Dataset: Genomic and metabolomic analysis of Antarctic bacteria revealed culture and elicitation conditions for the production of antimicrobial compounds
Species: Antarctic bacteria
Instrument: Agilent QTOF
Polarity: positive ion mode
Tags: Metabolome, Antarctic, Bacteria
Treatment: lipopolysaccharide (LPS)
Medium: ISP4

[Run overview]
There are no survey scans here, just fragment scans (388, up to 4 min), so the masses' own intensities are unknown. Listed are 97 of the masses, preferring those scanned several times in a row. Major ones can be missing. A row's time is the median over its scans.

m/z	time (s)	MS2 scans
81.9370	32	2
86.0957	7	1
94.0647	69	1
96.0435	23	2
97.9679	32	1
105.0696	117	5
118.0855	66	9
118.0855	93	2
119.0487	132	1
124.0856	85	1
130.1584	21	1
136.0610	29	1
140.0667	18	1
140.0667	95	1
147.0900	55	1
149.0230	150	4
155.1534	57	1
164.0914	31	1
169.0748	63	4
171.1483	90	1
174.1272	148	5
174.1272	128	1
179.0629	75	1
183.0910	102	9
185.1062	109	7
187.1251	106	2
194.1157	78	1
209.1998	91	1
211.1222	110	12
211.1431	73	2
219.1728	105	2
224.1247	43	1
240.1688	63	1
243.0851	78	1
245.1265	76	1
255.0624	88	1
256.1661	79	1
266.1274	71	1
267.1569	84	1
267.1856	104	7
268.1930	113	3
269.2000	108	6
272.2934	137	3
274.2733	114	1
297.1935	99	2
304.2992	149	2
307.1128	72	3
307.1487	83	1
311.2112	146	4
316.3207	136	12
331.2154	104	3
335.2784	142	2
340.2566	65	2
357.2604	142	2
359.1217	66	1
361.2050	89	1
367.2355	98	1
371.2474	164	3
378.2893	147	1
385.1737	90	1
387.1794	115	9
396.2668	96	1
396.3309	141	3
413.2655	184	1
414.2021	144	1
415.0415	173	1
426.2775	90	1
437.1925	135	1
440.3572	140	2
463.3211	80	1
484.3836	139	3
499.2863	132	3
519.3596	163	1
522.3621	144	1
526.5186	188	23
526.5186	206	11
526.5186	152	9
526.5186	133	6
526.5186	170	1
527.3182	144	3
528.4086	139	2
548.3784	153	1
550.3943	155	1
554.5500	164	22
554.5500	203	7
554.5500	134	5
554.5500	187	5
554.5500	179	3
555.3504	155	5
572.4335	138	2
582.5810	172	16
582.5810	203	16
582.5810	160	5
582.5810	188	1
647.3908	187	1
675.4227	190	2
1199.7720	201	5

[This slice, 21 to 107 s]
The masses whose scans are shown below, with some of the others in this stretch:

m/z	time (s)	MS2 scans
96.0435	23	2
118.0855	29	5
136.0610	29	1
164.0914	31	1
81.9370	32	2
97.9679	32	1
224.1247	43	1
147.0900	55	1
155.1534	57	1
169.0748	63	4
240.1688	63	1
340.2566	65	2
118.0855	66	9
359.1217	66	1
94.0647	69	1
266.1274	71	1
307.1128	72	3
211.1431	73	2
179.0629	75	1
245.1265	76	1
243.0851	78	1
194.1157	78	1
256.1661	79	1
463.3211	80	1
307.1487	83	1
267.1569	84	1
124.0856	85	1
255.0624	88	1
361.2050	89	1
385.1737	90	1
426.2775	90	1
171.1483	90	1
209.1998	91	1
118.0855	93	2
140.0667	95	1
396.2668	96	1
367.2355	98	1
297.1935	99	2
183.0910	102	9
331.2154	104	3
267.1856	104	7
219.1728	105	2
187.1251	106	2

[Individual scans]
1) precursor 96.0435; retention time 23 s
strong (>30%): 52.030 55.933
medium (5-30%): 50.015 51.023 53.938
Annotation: The ion is C5H6NO+. A better scan would help confirm this. Much of the strong signal is not assigned to this ion.

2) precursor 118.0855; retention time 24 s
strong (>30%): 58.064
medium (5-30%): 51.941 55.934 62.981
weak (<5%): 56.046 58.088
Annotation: The ion is C5H12NO2+. A better scan would help confirm this.
Fragment ions:
  58.064 C3H8N+ loss of C2H4O2

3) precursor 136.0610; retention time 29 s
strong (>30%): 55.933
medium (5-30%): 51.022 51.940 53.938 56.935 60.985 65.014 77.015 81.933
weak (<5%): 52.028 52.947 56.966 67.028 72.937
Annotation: Ion formula probably C5H6N5+. Much of the strong signal is not assigned to this ion.

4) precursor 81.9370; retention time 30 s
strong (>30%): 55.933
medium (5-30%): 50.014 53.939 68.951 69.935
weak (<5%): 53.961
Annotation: Likely inorganic or metal-containing ion.

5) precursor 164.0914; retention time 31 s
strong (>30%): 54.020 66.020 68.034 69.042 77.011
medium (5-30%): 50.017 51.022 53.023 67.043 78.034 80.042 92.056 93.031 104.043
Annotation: The ion is C7H10N5+. A better scan would help confirm this. Much of the strong signal is not assigned to this ion.

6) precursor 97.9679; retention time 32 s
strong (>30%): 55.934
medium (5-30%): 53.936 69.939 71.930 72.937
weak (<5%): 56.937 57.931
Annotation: Likely inorganic or metal-containing ion.

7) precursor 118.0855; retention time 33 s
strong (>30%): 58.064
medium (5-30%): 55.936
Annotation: The ion is C5H12NO2+. Class: Carboxylic acids and derivatives.
Fragment ions:
  58.064 C3H8N+ loss of C2H4O2

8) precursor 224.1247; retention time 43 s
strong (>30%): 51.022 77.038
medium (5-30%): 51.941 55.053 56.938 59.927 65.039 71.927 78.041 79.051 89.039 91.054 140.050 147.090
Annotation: By mass alone: 55.053 C4H7+. No formula scored well. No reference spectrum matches.

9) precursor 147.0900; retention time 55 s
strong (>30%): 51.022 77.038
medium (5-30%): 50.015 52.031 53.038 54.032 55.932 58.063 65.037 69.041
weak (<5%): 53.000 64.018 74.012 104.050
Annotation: Likely Dimethylbenzimidazole, Cc1cc2nc[nH]c2cc1C (C9H10N2, [M+H]+).
Ranked candidates for C9H10N2 [M+H]+:
  0.71 Dimethylbenzimidazole, Cc1cc2nc[nH]c2cc1C
  0.29 not listed
Fragment ions:
  104.050 C7H6N+ loss of C2H5N
  77.038 C6H5+ phenyl
  64.018 C4H2N+ loss of C5H9N
  53.038 C4H5+ loss of C5H6N2
  51.022 C4H3+ loss of C5H8N2

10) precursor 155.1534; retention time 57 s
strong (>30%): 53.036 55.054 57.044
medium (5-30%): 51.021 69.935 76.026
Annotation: The ion is C9H19N2+. A better scan would help confirm this. Much of the strong signal is not assigned to this ion.

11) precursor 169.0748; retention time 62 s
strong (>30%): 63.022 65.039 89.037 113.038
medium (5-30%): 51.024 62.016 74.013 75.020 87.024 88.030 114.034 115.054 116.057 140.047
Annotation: [M+H]+ of C11H8N2; best candidate, uncertain: Norharman, c1ccc2c(c1)[nH]c1cnccc12.
Ranked candidates for C11H8N2 [M+H]+:
  0.52 Norharman, c1ccc2c(c1)[nH]c1cnccc12
  0.04 C1=Cc2c[nH]c3cccc(c23)C=N1
  0.44 not listed
Fragment ions:
  115.054 C9H7+ loss of C2H2N2
  113.038 C9H5+ loss of C2H4N2
  89.037 C7H5+ loss of C4H4N2
  65.039 C5H5+
  63.022 C5H3+
  51.024 C4H3+

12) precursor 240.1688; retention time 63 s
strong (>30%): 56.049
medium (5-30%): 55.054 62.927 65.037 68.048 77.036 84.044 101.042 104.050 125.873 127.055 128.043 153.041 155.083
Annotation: Ion formula probably C12H22N3O2+. A better scan would help confirm this.
Fragment ions:
  127.055 C10H7+
  104.050 C7H6N+
  84.044 C4H6NO+
  68.048 C4H6N+
  65.037 C5H5+
  56.049 C3H6N+
  55.054 C4H7+

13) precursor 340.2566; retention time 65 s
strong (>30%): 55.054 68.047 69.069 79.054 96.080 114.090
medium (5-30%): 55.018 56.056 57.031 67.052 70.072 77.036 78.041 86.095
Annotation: Ion formula probably C18H34N3O3+.
Ranked candidates for C18H33N3O3 [M+H]+:
  0.48 O=C1CCCCCNC(=O)CCCCCNC(=O)CCCCCN1
  0.52 not listed
Fragment ions:
  114.090 C6H12NO+
  96.080 C6H10N+
  86.095 C5H12N+
  79.054 C6H7+
  69.069 C5H9+
  55.054 C4H7+
  55.018 C3H3O+

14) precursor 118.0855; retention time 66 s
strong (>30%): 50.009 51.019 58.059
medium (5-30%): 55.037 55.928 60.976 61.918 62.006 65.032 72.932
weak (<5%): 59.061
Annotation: The ion is C5H12NO2+. A better scan would help confirm this. Much of the strong signal is not assigned to this ion.

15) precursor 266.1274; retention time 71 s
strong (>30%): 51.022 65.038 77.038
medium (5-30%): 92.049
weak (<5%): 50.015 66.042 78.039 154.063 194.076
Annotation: Likely formula C16H15N3O ([M+H]+, ion C16H16N3O+).
Fragment ions:
  92.049 C6H6N+
  77.038 C6H5+
  65.038 C5H5+
  51.022 C4H3+

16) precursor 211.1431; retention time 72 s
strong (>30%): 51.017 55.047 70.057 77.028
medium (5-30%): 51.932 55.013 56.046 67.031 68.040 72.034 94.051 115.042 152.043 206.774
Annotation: Ion formula probably C11H19N2O2+. A better scan would help confirm this. Much of the strong signal is not assigned to this ion.

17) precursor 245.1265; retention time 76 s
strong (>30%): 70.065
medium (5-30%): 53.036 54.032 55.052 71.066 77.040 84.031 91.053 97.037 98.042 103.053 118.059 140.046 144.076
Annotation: Likely formula C14H16N2O2 ([M+H]+, ion C14H17N2O2+). A better scan would help confirm this.
Fragment ions:
  103.053 C8H7+
  91.053 C7H7+
  77.040 C6H5+
  70.065 C4H8N+
  54.032 C3H4N+

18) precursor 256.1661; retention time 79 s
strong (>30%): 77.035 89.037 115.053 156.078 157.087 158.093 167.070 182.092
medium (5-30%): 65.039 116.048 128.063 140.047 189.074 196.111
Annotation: Ion formula probably C17H22NO+. A better scan would help confirm this.
Fragment ions:
  196.111 C14H14N+ loss of C3H8O
  140.047 C10H6N+
  116.048 C8H6N+
  115.053 C9H7+
  89.037 C7H5+
  65.039 C5H5+

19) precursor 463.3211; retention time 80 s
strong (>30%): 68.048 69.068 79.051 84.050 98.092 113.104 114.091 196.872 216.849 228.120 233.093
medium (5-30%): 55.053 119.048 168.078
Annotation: By mass alone: 55.053 C4H7+. No formula scored well. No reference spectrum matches.

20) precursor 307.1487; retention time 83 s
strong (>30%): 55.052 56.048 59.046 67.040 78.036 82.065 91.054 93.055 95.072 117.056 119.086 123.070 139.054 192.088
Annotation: By mass alone: 91.054 C7H7+, 56.048 C3H6N+. No formula scored well. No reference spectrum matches.

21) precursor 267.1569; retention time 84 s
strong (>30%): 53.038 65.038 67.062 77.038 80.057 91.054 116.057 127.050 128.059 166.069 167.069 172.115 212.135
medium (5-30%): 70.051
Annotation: By mass alone: 91.054 C7H7+. No formula scored well. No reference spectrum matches.

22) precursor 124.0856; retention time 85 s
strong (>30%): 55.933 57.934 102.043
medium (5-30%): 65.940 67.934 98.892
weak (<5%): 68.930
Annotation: Likely inorganic or metal-containing ion. A better scan would help confirm this.

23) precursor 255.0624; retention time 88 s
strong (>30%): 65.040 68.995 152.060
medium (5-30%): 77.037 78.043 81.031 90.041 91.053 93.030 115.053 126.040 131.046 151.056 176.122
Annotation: [M+H]+ of C15H10O4; best candidate, uncertain: Daidzein, O=c1c(-c2ccc(O)cc2)coc2cc(O)ccc12. Much of the strong signal is not assigned to this ion.

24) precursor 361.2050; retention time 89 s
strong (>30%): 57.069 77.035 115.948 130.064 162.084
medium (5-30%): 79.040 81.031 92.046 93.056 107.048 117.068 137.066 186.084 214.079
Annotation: By mass alone: 57.069 C4H9+. No formula scored well. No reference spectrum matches.

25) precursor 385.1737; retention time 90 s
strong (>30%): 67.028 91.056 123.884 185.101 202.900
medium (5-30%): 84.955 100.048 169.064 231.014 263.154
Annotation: Ion formula probably C21H25N2O5+. Another ion of the same compound would help confirm this. Much of the strong signal is not assigned to this ion.

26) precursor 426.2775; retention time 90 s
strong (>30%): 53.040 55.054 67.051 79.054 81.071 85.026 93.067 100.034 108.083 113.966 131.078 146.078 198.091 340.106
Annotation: By mass alone: 81.071 C6H9+, 55.054 C4H7+, 53.040 C4H5+. No formula scored well. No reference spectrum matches.

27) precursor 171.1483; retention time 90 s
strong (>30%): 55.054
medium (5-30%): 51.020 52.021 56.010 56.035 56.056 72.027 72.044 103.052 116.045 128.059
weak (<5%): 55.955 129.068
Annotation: Likely formula C9H18N2O ([M+H]+, ion C9H19N2O+).
Fragment ions:
  72.044 C3H6NO+ loss of C6H13N
  55.054 C4H7+

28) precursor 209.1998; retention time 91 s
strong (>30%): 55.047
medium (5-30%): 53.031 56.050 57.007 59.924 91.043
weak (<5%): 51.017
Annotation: Ion formula probably C13H25N2+. A better scan would help confirm this. Much of the strong signal is not assigned to this ion.

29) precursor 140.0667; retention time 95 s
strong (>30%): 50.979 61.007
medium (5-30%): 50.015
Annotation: The ion is C5H11NNaO2+. Another ion of the same compound would help confirm this.

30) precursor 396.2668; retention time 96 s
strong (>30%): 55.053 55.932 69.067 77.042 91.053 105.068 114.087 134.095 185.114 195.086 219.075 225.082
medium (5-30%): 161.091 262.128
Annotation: By mass alone: 55.053 C4H7+. No formula scored well. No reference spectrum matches.

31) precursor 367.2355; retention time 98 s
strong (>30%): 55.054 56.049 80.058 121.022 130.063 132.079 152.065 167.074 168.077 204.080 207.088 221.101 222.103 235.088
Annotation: By mass alone: 56.049 C3H6N+, 55.054 C4H7+. No formula scored well. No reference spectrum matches.

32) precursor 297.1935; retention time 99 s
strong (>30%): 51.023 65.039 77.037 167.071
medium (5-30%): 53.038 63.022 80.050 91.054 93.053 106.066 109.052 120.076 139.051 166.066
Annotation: Likely formula C19H24N2O ([M+H]+, ion C19H25N2O+).
Fragment ions:
  166.066 C12H8N+
  106.066 C7H8N+
  91.054 C7H7+
  80.050 C5H6N+
  77.037 C6H5+
  65.039 C5H5+
  63.022 C5H3+
  53.038 C4H5+
  51.023 C4H3+

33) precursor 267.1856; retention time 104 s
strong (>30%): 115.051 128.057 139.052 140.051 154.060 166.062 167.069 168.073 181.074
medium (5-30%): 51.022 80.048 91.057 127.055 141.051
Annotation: Likely calcium adduct ion: CaC14H29NO+.

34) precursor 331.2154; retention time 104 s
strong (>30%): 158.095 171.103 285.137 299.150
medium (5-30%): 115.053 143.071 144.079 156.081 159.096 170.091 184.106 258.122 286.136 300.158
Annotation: [M]+ of C23H27N2; best candidate, uncertain: CN1C(=CC2=[N+](C)c3ccccc3C2(C)C)C(C)(C)c2ccccc21. Much of the strong signal is not assigned to this ion.

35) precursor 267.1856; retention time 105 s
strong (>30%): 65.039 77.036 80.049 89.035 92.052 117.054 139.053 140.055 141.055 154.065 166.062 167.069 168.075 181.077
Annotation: Ion formula probably C18H23N2+. A better scan would help confirm this. Much of the strong signal is not assigned to this ion.

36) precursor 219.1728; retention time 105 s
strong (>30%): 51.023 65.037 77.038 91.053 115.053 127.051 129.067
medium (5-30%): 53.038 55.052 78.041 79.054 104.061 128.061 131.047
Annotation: Likely formula C15H22O ([M+H]+, ion C15H23O+). A better scan would help confirm this.
Fragment ions:
  115.053 C9H7+
  91.053 C7H7+
  79.054 C6H7+
  77.038 C6H5+
  53.038 C4H5+
  51.023 C4H3+

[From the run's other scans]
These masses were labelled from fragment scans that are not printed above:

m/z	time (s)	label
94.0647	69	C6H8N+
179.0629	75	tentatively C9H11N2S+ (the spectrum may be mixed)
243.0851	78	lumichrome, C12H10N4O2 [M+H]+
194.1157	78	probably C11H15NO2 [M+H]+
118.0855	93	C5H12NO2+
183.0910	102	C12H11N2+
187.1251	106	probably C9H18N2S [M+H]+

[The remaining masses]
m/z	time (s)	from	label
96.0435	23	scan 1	probably C5H6NO+ (the spectrum may be mixed)
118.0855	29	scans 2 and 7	probably C5H12NO2+
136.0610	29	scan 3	tentatively C5H6N5+ (the spectrum may be mixed)
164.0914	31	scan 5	probably C7H10N5+ (the spectrum may be mixed)
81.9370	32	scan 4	probably an inorganic or metal-containing ion
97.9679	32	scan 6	probably an inorganic or metal-containing ion
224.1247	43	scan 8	unassigned
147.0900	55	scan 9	likely Dimethylbenzimidazole, C9H10N2 [M+H]+
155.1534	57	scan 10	probably C9H19N2+ (the spectrum may be mixed)
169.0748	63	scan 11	tentatively Norharman, C11H8N2 [M+H]+
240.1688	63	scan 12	tentatively C12H22N3O2+
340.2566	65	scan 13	tentatively C18H34N3O3+
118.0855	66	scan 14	probably C5H12NO2+ (the spectrum may be mixed)
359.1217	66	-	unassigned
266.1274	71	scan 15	probably C16H15N3O [M+H]+
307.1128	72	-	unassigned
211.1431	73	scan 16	tentatively C11H19N2O2+ (the spectrum may be mixed)
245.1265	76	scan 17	probably C14H16N2O2 [M+H]+
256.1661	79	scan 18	tentatively C17H22NO+
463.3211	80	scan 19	unassigned
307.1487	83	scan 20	unassigned
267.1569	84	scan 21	unassigned
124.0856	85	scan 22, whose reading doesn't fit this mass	unassigned
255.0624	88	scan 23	tentatively Daidzein, C15H10O4 [M+H]+ (the spectrum may be mixed)
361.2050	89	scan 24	unassigned
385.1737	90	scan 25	tentatively C21H25N2O5+ (the spectrum may be mixed)
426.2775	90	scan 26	unassigned
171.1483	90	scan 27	probably C9H18N2O [M+H]+
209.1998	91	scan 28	tentatively C13H25N2+ (the spectrum may be mixed)
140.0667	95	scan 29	probably C5H11NNaO2+
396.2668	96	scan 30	unassigned
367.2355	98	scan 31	unassigned
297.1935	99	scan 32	probably C19H24N2O [M+H]+
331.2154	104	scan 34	tentatively CN1C(=CC2=[N+](C)c3ccccc3C2(C)C)C(C)(C)c2ccccc21, C23H27N2 [M]+ (the spectrum may be mixed), usually a lab contaminant
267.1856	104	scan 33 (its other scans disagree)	probably a calcium adduct ion
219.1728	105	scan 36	probably C15H22O [M+H]+